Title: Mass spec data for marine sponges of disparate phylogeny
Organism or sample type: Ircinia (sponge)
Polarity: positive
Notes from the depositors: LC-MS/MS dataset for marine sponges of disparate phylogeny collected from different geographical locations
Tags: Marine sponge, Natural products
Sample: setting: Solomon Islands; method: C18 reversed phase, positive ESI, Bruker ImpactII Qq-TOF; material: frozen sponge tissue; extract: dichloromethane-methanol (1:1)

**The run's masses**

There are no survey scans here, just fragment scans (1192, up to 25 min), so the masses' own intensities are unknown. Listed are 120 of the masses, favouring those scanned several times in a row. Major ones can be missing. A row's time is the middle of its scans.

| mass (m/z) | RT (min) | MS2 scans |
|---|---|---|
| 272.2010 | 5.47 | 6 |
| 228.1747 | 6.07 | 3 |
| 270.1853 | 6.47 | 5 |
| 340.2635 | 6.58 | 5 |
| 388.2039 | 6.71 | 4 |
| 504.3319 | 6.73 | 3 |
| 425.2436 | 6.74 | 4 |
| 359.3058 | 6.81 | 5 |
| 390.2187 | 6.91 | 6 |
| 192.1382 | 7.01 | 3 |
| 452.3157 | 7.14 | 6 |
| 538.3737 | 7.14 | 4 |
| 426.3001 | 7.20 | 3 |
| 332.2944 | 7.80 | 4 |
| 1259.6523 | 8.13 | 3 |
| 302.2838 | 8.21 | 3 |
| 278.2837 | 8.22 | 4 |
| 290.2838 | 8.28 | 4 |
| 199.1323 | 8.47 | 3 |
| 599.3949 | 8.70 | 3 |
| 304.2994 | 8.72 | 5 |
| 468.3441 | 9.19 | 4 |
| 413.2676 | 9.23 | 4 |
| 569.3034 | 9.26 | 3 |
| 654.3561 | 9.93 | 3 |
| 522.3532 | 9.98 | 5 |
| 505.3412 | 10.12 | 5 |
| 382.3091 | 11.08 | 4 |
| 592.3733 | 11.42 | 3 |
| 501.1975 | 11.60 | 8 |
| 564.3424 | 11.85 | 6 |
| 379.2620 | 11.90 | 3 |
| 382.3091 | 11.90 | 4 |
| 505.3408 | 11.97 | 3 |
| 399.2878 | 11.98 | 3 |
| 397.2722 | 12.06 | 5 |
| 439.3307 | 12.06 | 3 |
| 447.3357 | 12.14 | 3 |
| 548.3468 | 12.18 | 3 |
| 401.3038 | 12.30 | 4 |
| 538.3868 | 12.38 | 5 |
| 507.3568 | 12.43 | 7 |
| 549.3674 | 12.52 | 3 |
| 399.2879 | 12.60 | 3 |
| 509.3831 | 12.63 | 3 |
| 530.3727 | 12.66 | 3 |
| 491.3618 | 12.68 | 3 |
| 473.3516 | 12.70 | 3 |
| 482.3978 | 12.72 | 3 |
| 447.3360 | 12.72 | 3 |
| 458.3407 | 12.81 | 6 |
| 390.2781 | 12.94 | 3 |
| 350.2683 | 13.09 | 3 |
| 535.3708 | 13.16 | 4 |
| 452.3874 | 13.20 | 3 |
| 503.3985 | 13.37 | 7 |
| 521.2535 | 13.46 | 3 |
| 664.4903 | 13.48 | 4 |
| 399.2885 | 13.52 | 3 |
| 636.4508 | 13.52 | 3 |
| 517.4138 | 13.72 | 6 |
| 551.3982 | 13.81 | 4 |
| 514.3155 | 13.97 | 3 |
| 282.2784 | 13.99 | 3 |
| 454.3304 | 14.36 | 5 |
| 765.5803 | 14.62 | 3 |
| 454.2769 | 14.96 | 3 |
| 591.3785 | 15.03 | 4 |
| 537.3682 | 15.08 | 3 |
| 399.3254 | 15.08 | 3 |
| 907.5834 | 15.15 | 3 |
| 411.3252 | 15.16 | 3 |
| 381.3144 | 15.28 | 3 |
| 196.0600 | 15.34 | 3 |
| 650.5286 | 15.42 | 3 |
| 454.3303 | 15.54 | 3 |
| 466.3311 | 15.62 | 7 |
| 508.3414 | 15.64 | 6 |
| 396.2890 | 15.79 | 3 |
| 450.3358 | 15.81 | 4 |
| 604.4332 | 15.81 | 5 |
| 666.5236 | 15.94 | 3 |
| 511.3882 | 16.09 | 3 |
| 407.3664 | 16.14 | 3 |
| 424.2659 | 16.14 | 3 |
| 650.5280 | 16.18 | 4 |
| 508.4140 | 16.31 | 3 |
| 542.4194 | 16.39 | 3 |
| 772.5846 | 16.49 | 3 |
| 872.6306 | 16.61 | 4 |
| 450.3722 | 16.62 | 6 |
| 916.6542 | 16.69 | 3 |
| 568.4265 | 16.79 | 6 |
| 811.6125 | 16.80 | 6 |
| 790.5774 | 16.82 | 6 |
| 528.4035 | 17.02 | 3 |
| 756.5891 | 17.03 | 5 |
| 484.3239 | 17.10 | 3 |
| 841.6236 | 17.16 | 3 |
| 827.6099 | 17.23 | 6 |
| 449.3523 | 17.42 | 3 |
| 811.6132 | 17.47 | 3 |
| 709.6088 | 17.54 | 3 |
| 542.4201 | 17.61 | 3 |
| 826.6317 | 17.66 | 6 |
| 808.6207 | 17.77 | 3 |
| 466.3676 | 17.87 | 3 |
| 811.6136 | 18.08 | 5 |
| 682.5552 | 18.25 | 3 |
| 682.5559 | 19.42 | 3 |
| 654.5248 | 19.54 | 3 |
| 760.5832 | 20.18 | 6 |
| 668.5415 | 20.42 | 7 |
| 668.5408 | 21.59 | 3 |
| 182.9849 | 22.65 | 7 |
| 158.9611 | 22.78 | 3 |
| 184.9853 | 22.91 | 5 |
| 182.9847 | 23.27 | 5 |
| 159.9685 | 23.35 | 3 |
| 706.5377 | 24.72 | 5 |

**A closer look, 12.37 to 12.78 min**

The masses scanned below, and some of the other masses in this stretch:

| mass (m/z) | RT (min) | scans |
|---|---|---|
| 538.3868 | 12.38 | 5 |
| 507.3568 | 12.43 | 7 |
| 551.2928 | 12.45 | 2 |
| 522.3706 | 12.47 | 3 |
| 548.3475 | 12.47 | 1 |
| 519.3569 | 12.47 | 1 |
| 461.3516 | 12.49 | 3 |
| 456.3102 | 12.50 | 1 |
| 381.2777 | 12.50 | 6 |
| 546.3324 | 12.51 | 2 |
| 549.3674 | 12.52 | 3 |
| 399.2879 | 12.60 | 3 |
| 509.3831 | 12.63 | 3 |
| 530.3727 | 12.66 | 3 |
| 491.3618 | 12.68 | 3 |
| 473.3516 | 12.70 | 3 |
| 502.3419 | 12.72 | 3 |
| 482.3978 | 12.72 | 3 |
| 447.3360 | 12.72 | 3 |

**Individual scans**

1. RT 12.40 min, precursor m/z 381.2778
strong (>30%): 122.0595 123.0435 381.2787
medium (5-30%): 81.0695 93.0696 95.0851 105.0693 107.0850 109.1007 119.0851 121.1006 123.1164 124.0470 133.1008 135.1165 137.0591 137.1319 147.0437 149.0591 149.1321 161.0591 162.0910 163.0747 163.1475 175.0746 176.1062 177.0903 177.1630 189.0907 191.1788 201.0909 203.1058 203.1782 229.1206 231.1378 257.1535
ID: Composition C26H37O2+; not identified further.
Fragment ions: 381.2787 = precursor; 257.1535 = C17H21O2+; 231.1378 = C15H19O2+; 203.1782 = C15H23+; 203.1058 = C13H15O2+; 201.0909 = C13H13O2+; 191.1788 = C14H23+; 189.0907 = C12H13O2+; 177.1630 = C13H21+; 177.0903 = C11H13O2+; 175.0746 = C11H11O2+; 163.1475 = C12H19+; 163.0747 = C10H11O2+; 161.0591 = C10H9O2+; 149.1321 = C11H17+; 149.0591 = C9H9O2+; 147.0437 = C9H7O2+; 137.1319 = C10H17+; 137.0591 = C8H9O2+; 135.1165 = C10H15+; 133.1008 = C10H13+; 123.1164 = C9H15+; 123.0435 = C7H7O2+; 121.1006 = C9H13+; 119.0851 = C9H11+; 109.1007 = C8H13+; 107.0850 = C8H11+; 105.0693 = C8H9+; 95.0851 = C7H11+; 93.0696 = C7H9+; 81.0695 = C6H9+

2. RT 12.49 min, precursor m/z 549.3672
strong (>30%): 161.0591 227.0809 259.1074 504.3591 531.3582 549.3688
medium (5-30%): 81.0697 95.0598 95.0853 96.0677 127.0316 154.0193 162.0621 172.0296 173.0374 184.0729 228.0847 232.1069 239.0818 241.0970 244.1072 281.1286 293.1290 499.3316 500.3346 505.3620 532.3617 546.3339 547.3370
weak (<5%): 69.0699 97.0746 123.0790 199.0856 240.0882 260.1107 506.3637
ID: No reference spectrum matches. No formula scored well. By mass alone: 95.0853 C7H11+, 95.0598 C5H7N2+, 81.0697 C6H9+.

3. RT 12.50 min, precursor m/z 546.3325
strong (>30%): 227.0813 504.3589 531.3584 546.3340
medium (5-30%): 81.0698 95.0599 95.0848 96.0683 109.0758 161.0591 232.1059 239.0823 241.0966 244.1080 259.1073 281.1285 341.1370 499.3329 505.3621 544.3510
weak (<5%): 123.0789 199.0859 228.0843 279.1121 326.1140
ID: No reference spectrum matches. No formula scored well. By mass alone: 109.0758 C6H9N2+, 95.0848 C7H11+, 95.0599 C5H7N2+, 81.0698 C6H9+.

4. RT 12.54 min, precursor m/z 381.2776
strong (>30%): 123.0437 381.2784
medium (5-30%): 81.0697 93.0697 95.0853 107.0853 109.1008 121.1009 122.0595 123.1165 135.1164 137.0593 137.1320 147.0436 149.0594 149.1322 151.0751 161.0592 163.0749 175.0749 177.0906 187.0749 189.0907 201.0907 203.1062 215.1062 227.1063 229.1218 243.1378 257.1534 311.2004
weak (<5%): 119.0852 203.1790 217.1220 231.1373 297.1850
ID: Composition C26H37O2+; not identified further.
Fragment ions: 381.2784 = precursor; 311.2004 = C21H27O2+ (C5H10 lost); 297.1850 = C20H25O2+ (C6H12 lost); 257.1534 = C17H21O2+; 243.1378 = C16H19O2+; 231.1373 = C15H19O2+; 229.1218 = C15H17O2+; 227.1063 = C15H15O2+; 217.1220 = C14H17O2+; 215.1062 = C14H15O2+; 203.1790 = C15H23+; 203.1062 = C13H15O2+; 201.0907 = C13H13O2+; 189.0907 = C12H13O2+; 187.0749 = C12H11O2+; 177.0906 = C11H13O2+; 175.0749 = C11H11O2+; 163.0749 = C10H11O2+; 161.0592 = C10H9O2+; 151.0751 = C9H11O2+; 149.1322 = C11H17+; 149.0594 = C9H9O2+; 147.0436 = C9H7O2+; 137.1320 = C10H17+; 137.0593 = C8H9O2+; 135.1164 = C10H15+; 123.1165 = C9H15+; 123.0437 = C7H7O2+; 121.1009 = C9H13+; 119.0852 = C9H11+; 109.1008 = C8H13+; 107.0853 = C8H11+; 95.0853 = C7H11+; 93.0697 = C7H9+; 81.0697 = C6H9+

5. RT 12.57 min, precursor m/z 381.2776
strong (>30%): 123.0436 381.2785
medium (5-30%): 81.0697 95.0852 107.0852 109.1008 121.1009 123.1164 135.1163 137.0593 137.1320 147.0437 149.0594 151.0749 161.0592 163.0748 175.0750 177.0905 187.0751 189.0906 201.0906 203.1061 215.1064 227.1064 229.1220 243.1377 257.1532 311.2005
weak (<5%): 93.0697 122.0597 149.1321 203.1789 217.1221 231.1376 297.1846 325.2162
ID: Composition C26H37O2+; not identified further. Class: Prenol lipids.
Fragment ions: 381.2785 = precursor; 325.2162 = C22H29O2+ (C4H8 lost); 311.2005 = C21H27O2+ (C5H10 lost); 297.1846 = C20H25O2+ (C6H12 lost); 257.1532 = C17H21O2+; 243.1377 = C16H19O2+; 231.1376 = C15H19O2+; 229.1220 = C15H17O2+; 227.1064 = C15H15O2+; 217.1221 = C14H17O2+; 215.1064 = C14H15O2+; 203.1789 = C15H23+; 203.1061 = C13H15O2+; 201.0906 = C13H13O2+; 189.0906 = C12H13O2+; 187.0751 = C12H11O2+; 177.0905 = C11H13O2+; 175.0750 = C11H11O2+; 163.0748 = C10H11O2+; 161.0592 = C10H9O2+; 151.0749 = C9H11O2+; 149.1321 = C11H17+; 149.0594 = C9H9O2+; 147.0437 = C9H7O2+; 137.1320 = C10H17+; 137.0593 = C8H9O2+; 135.1163 = C10H15+; 123.1164 = C9H15+; 123.0436 = C7H7O2+; 121.1009 = C9H13+; 109.1008 = C8H13+; 107.0852 = C8H11+; 95.0852 = C7H11+; 93.0697 = C7H9+; 81.0697 = C6H9+

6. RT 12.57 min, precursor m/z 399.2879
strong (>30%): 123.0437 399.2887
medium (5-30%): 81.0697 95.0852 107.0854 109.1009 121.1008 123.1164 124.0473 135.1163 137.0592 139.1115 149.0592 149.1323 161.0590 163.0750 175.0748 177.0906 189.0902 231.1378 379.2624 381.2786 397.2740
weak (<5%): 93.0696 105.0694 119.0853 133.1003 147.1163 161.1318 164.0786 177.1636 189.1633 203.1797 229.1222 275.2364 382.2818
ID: Likely formula C26H38O3 ([M+H]+, ion C26H39O3+).
Fragment ions: 399.2887 = precursor; 381.2786 = C26H37O2+ (H2O lost); 231.1378 = C15H19O2+; 229.1222 = C15H17O2+; 189.0902 = C12H13O2+; 177.0906 = C11H13O2+; 175.0748 = C11H11O2+; 163.0750 = C10H11O2+; 161.0590 = C10H9O2+; 149.1323 = C11H17+; 149.0592 = C9H9O2+; 147.1163 = C11H15+; 139.1115 = C9H15O+; 137.0592 = C8H9O2+; 135.1163 = C10H15+; 123.1164 = C9H15+; 123.0437 = C7H7O2+; 121.1008 = C9H13+; 119.0853 = C9H11+; 109.1009 = C8H13+; 107.0854 = C8H11+; 105.0694 = C8H9+; 95.0852 = C7H11+; 93.0696 = C7H9+; 81.0697 = C6H9+
Possible structures for C26H38O3 [M+H]+ (probability): CC(C)=CCCC(C)=CCCC(C)=CCC=C(C)CCc1cc(O)cc(O)c1O (0.17); something else (0.83)

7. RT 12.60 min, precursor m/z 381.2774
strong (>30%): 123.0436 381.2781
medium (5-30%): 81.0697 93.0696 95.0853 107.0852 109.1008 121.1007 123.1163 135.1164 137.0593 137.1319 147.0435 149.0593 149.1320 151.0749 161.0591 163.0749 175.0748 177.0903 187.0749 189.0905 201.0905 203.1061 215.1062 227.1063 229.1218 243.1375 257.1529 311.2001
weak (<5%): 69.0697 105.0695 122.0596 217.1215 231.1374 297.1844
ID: Composition C26H37O2+; not identified further. Class: Prenol lipids.
Fragment ions: 381.2781 = precursor; 311.2001 = C21H27O2+ (C5H10 lost); 297.1844 = C20H25O2+ (C6H12 lost); 257.1529 = C17H21O2+; 243.1375 = C16H19O2+; 231.1374 = C15H19O2+; 229.1218 = C15H17O2+; 227.1063 = C15H15O2+; 217.1215 = C14H17O2+; 215.1062 = C14H15O2+; 203.1061 = C13H15O2+; 201.0905 = C13H13O2+; 189.0905 = C12H13O2+; 187.0749 = C12H11O2+; 177.0903 = C11H13O2+; 175.0748 = C11H11O2+; 163.0749 = C10H11O2+; 161.0591 = C10H9O2+; 151.0749 = C9H11O2+; 149.1320 = C11H17+; 149.0593 = C9H9O2+; 147.0435 = C9H7O2+; 137.1319 = C10H17+; 137.0593 = C8H9O2+; 135.1164 = C10H15+; 123.1163 = C9H15+; 123.0436 = C7H7O2+; 121.1007 = C9H13+; 109.1008 = C8H13+; 107.0852 = C8H11+; 105.0695 = C8H9+; 95.0853 = C7H11+; 93.0696 = C7H9+; 81.0697 = C6H9+; 69.0697 = C5H9+

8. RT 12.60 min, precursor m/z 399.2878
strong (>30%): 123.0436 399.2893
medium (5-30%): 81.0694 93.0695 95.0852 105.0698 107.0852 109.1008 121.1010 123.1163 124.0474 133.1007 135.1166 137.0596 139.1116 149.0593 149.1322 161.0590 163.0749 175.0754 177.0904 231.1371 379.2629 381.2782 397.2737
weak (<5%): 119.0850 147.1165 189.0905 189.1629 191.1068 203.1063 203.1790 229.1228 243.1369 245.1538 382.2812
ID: Likely formula C26H38O3 ([M+H]+, ion C26H39O3+).
Fragment ions: 399.2893 = precursor; 381.2782 = C26H37O2+ (H2O lost); 231.1371 = C15H19O2+; 229.1228 = C15H17O2+; 203.1790 = C15H23+; 189.0905 = C12H13O2+; 177.0904 = C11H13O2+; 175.0754 = C11H11O2+; 163.0749 = C10H11O2+; 161.0590 = C10H9O2+; 149.1322 = C11H17+; 149.0593 = C9H9O2+; 147.1165 = C11H15+; 139.1116 = C9H15O+; 137.0596 = C8H9O2+; 135.1166 = C10H15+; 133.1007 = C10H13+; 123.1163 = C9H15+; 123.0436 = C7H7O2+; 121.1010 = C9H13+; 119.0850 = C9H11+; 109.1008 = C8H13+; 107.0852 = C8H11+; 105.0698 = C8H9+; 95.0852 = C7H11+; 93.0695 = C7H9+; 81.0694 = C6H9+
Possible structures for C26H38O3 [M+H]+ (probability): CC(C)=CCCC(C)=CCCC(C)=CCC=C(C)CCc1cc(O)cc(O)c1O (0.17); something else (0.83)

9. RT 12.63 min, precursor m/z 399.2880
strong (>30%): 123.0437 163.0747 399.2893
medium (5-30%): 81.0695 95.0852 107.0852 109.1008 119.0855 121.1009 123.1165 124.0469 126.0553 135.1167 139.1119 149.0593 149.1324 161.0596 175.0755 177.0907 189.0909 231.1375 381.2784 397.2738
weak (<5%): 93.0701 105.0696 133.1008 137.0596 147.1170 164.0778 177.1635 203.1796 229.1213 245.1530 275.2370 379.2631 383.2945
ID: Likely formula C26H38O3 ([M+H]+, ion C26H39O3+).
Fragment ions: 399.2893 = precursor; 381.2784 = C26H37O2+ (H2O lost); 245.1530 = C16H21O2+; 231.1375 = C15H19O2+; 229.1213 = C15H17O2+; 203.1796 = C15H23+; 189.0909 = C12H13O2+; 177.0907 = C11H13O2+; 175.0755 = C11H11O2+; 163.0747 = C10H11O2+; 161.0596 = C10H9O2+; 149.1324 = C11H17+; 149.0593 = C9H9O2+; 147.1170 = C11H15+; 139.1119 = C9H15O+; 137.0596 = C8H9O2+; 135.1167 = C10H15+; 133.1008 = C10H13+; 123.1165 = C9H15+; 123.0437 = C7H7O2+; 121.1009 = C9H13+; 119.0855 = C9H11+; 109.1008 = C8H13+; 107.0852 = C8H11+; 105.0696 = C8H9+; 95.0852 = C7H11+; 93.0701 = C7H9+; 81.0695 = C6H9+
Possible structures for C26H38O3 [M+H]+ (probability): CC(C)=CCCC(C)=CCCC(C)=CCC=C(C)CCc1cc(O)cc(O)c1O (0.17); something else (0.83)

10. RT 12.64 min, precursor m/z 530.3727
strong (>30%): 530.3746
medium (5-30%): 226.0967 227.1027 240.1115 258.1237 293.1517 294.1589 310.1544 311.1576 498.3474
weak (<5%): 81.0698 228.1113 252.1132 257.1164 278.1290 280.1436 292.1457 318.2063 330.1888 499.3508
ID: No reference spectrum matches. No formula scored well. Mass differences fit CH4O to 498.3474. By mass alone: 81.0698 C6H9+.

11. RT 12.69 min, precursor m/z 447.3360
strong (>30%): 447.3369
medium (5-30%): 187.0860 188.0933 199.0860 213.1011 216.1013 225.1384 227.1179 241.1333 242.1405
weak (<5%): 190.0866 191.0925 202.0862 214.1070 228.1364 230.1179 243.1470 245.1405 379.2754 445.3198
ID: Likely formula C30H42N2O ([M+H]+, ion C30H43N2O+).
Fragment ions: 447.3369 = precursor; 242.1405 = C15H18N2O+•; 241.1333 = C15H17N2O+; 227.1179 = C14H15N2O+; 225.1384 = C15H17N2+; 213.1011 = C13H13N2O+; 199.0860 = C12H11N2O+; 188.0933 = C11H12N2O+•; 187.0860 = C11H11N2O+

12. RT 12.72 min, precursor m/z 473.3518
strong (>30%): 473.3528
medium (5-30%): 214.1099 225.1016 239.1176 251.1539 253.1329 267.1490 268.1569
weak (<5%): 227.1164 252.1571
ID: Best ion formula, uncertain: C32H45N2O+. This ion alone may not settle the call.
Fragment ions: 473.3528 = precursor; 268.1569 = C17H20N2O+•; 267.1490 = C17H19N2O+; 253.1329 = C16H17N2O+; 251.1539 = C17H19N2+; 239.1176 = C15H15N2O+; 227.1164 = C14H15N2O+; 225.1016 = C14H13N2O+; 214.1099 = C13H14N2O+•

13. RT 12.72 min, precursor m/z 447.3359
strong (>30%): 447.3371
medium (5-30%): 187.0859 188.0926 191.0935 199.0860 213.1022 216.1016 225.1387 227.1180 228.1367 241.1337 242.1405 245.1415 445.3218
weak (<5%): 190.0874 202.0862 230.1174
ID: Likely formula C30H42N2O ([M+H]+, ion C30H43N2O+).
Fragment ions: 447.3371 = precursor; 242.1405 = C15H18N2O+•; 241.1337 = C15H17N2O+; 228.1367 = C15H18NO+; 227.1180 = C14H15N2O+; 225.1387 = C15H17N2+; 213.1022 = C13H13N2O+; 199.0860 = C12H11N2O+; 187.0859 = C11H11N2O+

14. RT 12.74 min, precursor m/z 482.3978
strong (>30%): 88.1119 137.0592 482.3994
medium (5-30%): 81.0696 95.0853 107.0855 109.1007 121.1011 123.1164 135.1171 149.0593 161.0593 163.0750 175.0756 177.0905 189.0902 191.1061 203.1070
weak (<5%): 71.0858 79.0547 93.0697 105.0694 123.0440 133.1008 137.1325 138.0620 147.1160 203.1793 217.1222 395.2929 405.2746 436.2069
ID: Best ion formula, uncertain: C32H52NO2+.
Fragment ions: 482.3994 = precursor; 395.2929 = C27H39O2+ (C5H13N lost); 217.1222 = C14H17O2+; 203.1793 = C15H23+; 203.1070 = C13H15O2+; 191.1061 = C12H15O2+; 189.0902 = C12H13O2+; 177.0905 = C11H13O2+; 175.0756 = C11H11O2+; 163.0750 = C10H11O2+; 161.0593 = C10H9O2+; 149.0593 = C9H9O2+; 147.1160 = C11H15+; 137.1325 = C10H17+; 137.0592 = C8H9O2+; 135.1171 = C10H15+; 133.1008 = C10H13+; 123.1164 = C9H15+; 123.0440 = C7H7O2+; 121.1011 = C9H13+; 109.1007 = C8H13+; 107.0855 = C8H11+; 105.0694 = C8H9+; 95.0853 = C7H11+; 93.0697 = C7H9+; 88.1119 = C5H14N+; 81.0696 = C6H9+; 79.0547 = C6H7+; 71.0858 = C5H11+

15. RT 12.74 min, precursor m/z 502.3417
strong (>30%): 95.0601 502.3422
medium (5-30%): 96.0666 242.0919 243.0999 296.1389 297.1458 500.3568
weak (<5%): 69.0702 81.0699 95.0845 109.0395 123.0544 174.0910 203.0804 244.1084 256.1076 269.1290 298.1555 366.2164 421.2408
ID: Best ion formula, uncertain: C32H44N3O2+.
Fragment ions: 502.3422 = precursor; 366.2164 = C22H28N3O2+; 298.1555 = C17H20N3O2+; 297.1458 = C17H19N3O2+•; 296.1389 = C17H18N3O2+; 256.1076 = C14H14N3O2+; 244.1084 = C13H14N3O2+; 243.0999 = C13H13N3O2+•; 242.0919 = C13H12N3O2+; 203.0804 = C11H11N2O2+; 174.0910 = C11H12NO+; 123.0544 = C6H7N2O+; 109.0395 = C5H5N2O+; 95.0845 = C7H11+; 95.0601 = C5H7N2+; 81.0699 = C6H9+; 69.0702 = C5H9+

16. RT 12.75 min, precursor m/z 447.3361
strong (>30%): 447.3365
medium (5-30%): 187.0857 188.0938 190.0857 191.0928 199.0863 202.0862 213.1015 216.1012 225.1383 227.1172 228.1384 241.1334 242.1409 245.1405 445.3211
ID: Likely formula C30H42N2O ([M+H]+, ion C30H43N2O+).
Fragment ions: 447.3365 = precursor; 242.1409 = C15H18N2O+•; 241.1334 = C15H17N2O+; 228.1384 = C15H18NO+; 227.1172 = C14H15N2O+; 225.1383 = C15H17N2+; 213.1015 = C13H13N2O+; 199.0863 = C12H11N2O+; 188.0938 = C11H12N2O+•; 187.0857 = C11H11N2O+

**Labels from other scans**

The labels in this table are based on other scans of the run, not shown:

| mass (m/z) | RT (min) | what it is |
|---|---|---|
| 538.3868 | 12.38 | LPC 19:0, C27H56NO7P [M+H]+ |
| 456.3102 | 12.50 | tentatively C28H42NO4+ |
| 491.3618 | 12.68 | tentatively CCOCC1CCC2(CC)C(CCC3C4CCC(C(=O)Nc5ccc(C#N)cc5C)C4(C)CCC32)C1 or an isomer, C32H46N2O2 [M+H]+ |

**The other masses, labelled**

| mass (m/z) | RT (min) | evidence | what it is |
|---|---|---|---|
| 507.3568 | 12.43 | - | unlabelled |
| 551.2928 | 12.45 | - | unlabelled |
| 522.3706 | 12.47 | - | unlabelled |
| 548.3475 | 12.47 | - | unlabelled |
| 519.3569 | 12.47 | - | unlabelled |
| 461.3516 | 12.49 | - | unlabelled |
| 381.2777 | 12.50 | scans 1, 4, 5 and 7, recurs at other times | C26H37O2+ (perhaps background, or a peak's tail) |
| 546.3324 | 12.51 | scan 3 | unlabelled |
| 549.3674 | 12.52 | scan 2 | unlabelled |
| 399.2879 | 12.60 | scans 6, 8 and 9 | probably C26H38O3 [M+H]+ |
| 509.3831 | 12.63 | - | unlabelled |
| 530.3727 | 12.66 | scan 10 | unlabelled |
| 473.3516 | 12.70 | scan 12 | tentatively C32H45N2O+ |
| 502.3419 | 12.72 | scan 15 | tentatively C32H44N3O2+ |
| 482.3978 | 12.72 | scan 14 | tentatively C32H52NO2+ |
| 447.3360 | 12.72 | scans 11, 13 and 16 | probably C30H42N2O [M+H]+ |